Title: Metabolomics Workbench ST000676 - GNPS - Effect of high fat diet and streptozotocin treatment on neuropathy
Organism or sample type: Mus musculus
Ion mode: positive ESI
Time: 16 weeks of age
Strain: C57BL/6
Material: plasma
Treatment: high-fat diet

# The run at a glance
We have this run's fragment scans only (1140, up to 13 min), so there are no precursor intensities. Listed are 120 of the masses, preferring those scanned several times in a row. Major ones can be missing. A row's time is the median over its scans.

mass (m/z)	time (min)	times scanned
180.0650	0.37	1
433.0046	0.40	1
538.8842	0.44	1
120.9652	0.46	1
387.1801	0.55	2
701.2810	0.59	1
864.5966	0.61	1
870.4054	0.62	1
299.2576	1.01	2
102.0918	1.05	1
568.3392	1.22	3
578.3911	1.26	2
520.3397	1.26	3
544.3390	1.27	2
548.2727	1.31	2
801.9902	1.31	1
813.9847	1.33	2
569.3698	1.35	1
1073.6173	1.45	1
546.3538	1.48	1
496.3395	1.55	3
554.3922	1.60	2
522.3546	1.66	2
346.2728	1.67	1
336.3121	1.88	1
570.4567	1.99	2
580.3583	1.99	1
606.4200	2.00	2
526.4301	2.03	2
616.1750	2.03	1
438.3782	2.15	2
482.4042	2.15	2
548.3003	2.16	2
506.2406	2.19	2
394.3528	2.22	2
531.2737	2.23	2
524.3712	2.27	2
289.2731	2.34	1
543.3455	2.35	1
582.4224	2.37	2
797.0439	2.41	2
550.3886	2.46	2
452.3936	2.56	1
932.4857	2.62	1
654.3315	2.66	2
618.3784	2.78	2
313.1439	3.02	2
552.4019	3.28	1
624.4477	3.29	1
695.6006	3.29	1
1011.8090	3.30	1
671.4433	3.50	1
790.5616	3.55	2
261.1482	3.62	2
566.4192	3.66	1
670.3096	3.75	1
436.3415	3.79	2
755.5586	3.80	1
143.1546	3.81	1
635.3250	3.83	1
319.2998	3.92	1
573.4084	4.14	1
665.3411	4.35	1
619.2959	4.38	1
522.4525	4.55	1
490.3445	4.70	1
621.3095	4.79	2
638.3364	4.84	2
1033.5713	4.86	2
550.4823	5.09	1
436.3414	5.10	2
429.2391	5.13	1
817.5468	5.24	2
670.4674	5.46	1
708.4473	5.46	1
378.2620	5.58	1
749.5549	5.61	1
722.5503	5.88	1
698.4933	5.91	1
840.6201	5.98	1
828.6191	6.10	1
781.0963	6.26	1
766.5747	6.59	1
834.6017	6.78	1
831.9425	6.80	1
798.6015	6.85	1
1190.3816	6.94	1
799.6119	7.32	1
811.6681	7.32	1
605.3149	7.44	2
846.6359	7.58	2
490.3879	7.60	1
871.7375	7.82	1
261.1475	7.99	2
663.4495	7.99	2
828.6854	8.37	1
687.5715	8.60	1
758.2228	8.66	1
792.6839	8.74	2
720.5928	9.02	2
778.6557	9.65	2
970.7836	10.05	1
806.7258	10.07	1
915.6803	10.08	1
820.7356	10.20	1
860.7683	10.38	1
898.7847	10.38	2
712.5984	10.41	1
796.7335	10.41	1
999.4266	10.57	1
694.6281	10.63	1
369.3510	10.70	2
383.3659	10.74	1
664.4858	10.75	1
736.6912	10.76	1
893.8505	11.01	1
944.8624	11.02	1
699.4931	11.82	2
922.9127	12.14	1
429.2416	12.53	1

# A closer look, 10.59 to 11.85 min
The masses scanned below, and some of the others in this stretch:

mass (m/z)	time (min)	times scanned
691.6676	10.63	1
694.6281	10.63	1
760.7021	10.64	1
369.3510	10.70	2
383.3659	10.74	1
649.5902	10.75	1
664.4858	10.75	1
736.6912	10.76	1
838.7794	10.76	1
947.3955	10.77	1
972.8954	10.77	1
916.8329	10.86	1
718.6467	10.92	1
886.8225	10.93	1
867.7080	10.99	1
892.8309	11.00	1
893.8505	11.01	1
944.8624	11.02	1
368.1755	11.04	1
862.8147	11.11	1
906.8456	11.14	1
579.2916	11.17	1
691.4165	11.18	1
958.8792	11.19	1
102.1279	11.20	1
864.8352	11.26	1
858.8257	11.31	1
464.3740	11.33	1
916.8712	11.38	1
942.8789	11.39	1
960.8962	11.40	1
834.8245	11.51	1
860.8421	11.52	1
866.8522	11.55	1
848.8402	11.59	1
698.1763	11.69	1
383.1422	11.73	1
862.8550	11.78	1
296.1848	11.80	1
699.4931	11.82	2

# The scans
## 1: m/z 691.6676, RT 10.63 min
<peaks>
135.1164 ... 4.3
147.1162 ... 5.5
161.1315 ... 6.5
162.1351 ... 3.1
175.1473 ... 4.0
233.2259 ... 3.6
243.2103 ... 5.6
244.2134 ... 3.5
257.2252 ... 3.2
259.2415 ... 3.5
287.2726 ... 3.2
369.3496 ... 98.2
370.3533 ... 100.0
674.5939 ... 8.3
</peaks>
Fragments with one fitting formula: 161.1315 C12H17+, 147.1162 C11H15+. Formula candidates: C44H87N2O3+ 0.12.

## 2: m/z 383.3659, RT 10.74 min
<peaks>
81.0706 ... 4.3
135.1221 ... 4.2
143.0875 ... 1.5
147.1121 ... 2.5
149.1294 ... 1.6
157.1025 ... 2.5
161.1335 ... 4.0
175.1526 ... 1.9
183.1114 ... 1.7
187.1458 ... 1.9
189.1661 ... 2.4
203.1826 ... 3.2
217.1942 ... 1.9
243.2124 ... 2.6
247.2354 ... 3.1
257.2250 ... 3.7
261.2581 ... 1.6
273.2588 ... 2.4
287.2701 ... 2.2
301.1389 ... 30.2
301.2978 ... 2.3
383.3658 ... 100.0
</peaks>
Composition C28H47+; not identified further. A better scan would help confirm this.

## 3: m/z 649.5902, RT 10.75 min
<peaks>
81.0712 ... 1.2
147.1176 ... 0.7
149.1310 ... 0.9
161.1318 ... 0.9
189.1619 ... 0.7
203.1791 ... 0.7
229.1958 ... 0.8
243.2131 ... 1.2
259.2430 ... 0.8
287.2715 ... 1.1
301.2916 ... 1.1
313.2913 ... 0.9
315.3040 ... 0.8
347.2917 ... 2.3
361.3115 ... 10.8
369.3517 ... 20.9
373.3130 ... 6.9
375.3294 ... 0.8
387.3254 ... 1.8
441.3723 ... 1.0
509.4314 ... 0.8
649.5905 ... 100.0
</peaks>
A weak lead: CE 18:2, C45H76O2, [M+H]+. Confidence 0.56.
Assigned peaks:
161.1318 C12H17+
287.2715 C21H35+
361.3115 C24H41O2+
369.3517 C27H45+
387.3254 C26H43O2+
441.3723 C30H49O2+
649.5905 C45H77O2+ precursor

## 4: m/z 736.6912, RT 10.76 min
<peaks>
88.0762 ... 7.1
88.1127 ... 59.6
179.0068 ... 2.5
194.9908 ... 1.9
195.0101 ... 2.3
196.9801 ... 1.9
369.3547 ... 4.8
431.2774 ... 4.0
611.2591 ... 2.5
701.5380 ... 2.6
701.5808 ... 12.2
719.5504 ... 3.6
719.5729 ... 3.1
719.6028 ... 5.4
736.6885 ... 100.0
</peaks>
Fragments with one fitting formula: 88.1127 C5H14N+, 88.0762 C4H10NO+. Formula candidates: C50H90NO2+ 0.08.

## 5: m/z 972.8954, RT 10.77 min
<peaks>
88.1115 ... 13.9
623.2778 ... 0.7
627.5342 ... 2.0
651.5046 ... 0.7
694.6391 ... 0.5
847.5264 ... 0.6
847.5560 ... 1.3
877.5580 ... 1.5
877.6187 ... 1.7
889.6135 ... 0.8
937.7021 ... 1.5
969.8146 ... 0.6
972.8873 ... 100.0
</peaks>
Ion formula probably C62H118NO6+. Confidence 0.81. Class: Glycerolipids. A better scan would help confirm this.

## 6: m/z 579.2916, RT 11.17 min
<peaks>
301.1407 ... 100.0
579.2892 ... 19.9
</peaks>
Composition C32H44NaO8+; not identified further. A better scan would help confirm this. Confidence 0.97.
Assigned peaks:
301.1407 C16H22NaO4+
579.2892 C32H44NaO8+ precursor

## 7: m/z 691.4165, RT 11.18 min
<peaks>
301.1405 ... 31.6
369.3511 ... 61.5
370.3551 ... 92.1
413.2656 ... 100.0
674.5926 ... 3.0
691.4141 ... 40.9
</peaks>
Ion formula probably C40H60NaO8+. Confidence 0.68.
Assigned peaks:
301.1405 C16H22NaO4+
369.3511 C27H45+
691.4141 C40H60NaO8+ precursor

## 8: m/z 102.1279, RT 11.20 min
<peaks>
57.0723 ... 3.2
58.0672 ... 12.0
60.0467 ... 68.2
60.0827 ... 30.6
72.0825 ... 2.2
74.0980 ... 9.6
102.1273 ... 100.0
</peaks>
Ion formula probably C6H16N+. Possibly formed in the source.

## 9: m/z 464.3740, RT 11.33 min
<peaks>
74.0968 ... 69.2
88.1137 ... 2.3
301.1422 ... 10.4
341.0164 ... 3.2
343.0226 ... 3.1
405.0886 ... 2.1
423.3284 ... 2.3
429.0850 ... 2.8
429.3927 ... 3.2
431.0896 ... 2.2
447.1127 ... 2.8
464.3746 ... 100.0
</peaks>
Ion formula probably C28H50NO4+. A better scan would help confirm this. Confidence 0.76.
Assigned peaks:
74.0968 C4H12N+
464.3746 C28H50NO4+ precursor

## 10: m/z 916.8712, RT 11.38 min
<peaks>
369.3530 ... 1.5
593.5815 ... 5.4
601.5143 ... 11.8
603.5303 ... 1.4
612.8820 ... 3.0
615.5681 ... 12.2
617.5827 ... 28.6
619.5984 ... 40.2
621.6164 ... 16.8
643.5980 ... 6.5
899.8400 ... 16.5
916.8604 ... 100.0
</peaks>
Ion formula probably C59H114NO5+.
Assigned peaks:
615.5681 C41H75O3+
617.5827 C41H77O3+
619.5984 C41H79O3+
621.6164 C41H81O3+
643.5980 C43H79O3+
899.8400 C59H111O5+ (NH3 lost)
916.8604 C59H114NO5+ precursor

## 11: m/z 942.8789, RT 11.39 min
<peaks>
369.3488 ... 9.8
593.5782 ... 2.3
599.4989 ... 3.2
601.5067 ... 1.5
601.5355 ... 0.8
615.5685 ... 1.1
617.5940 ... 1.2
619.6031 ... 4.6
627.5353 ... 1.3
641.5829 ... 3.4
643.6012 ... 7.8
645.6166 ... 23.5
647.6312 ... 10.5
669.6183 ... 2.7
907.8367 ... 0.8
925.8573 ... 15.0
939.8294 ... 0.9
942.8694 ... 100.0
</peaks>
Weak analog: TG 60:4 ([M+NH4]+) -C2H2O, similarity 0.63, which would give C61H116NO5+.

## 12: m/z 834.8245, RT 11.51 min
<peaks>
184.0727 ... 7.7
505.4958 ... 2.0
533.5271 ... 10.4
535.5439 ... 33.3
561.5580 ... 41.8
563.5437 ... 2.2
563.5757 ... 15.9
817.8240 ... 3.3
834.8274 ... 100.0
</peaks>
Ion formula probably C54H108NO4+. Confidence 0.63.
Assigned peaks:
505.4958 C34H65O2+
533.5271 C36H69O2+
535.5439 C36H71O2+
561.5580 C38H73O2+
563.5757 C38H75O2+
834.8274 C54H108NO4+ precursor

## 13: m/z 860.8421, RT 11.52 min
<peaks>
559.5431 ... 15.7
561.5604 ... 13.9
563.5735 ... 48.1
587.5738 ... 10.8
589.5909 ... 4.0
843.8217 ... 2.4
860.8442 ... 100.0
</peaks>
Ion formula probably C56H110NO4+. Confidence 0.57.
Assigned peaks:
559.5431 C38H71O2+
561.5604 C38H73O2+
563.5735 C38H75O2+
587.5738 C40H75O2+
589.5909 C40H77O2+
860.8442 C56H110NO4+ precursor
Structure candidates for C56H106O4 [M+NH4]+, most likely first:
CCCCCC=CCC=CCCCCCCCC(=O)OCCCCCCCCCCCCCCCCCCCCCCCCCCCCCCCCCCCCCC(=O)O 48%
none of these 52%

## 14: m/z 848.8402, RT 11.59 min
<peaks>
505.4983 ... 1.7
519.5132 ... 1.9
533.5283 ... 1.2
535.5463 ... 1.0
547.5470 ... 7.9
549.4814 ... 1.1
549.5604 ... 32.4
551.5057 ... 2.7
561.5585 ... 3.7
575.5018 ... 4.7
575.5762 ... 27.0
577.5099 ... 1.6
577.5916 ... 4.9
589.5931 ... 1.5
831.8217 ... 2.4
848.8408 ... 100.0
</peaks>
Ion formula probably C55H110NO4+. Confidence 0.54.
Assigned peaks:
505.4983 C34H65O2+
519.5132 C35H67O2+
547.5470 C37H71O2+
549.5604 C37H73O2+
551.5057 C35H67O4+
561.5585 C38H73O2+
575.5762 C39H75O2+
577.5916 C39H77O2+
589.5931 C40H77O2+
848.8408 C55H110NO4+ precursor
Structure candidates for C55H106O4 [M+NH4]+, most likely first:
37-[(Z)-octadec-9-enoyl]oxyheptatriacontanoic acid, CCCCCCCCC=CCCCCCCCC(=O)OCCCCCCCCCCCCCCCCCCCCCCCCCCCCCCCCCCCCC(=O)O 11%
35-icos-13-enoyloxypentatriacontanoic acid, CCCCCCC=CCCCCCCCCCCCC(=O)OCCCCCCCCCCCCCCCCCCCCCCCCCCCCCCCCCCC(=O)O 3%
none of these 86%

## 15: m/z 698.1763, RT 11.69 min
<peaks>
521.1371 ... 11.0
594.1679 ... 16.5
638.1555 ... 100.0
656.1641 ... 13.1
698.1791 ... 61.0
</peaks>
Mass differences fit C2H2O to 656.1641, C2H4O2 to 638.1555.

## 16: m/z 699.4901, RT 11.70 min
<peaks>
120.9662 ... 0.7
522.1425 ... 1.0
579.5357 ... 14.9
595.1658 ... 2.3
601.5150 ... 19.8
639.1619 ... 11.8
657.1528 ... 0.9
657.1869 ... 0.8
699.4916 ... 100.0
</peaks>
Composition C37H73NaO8P+; not identified further. A better scan would help confirm this.

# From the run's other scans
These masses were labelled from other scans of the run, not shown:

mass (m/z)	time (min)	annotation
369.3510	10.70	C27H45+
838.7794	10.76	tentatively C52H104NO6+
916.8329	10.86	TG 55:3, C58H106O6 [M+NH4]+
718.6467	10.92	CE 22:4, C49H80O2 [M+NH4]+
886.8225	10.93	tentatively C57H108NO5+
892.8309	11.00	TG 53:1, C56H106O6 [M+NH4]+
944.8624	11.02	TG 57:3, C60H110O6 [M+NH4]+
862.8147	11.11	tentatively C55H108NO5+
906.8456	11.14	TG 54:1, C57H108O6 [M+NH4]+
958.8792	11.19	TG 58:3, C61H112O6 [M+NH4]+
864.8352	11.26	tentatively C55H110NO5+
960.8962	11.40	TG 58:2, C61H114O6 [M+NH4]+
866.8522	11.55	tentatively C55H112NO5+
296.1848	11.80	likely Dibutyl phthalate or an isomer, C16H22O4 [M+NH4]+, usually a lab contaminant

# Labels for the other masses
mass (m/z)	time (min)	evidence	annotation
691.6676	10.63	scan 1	unlabelled
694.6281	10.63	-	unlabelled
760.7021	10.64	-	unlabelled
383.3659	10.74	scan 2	probably C28H47+
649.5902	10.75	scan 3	tentatively CE 18:2, C45H76O2 [M+H]+
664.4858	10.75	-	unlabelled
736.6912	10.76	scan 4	unlabelled
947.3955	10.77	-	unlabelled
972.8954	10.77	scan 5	tentatively C62H118NO6+
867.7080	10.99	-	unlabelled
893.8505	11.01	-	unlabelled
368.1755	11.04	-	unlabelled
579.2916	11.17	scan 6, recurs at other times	probably C32H44NaO8+ (perhaps background, or a peak's tail)
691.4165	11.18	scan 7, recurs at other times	tentatively C40H60NaO8+ (perhaps background, or a peak's tail)
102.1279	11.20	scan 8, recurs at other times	tentatively C6H16N+ (perhaps background, or a peak's tail)
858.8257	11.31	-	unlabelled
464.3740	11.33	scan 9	tentatively C28H50NO4+
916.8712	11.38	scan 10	tentatively C59H114NO5+
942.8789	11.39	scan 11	unlabelled
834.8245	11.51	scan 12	tentatively C54H108NO4+
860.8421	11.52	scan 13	tentatively C56H110NO4+
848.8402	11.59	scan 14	tentatively C55H110NO4+
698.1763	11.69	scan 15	unlabelled
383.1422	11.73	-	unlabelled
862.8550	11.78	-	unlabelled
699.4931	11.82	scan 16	probably C37H73NaO8P+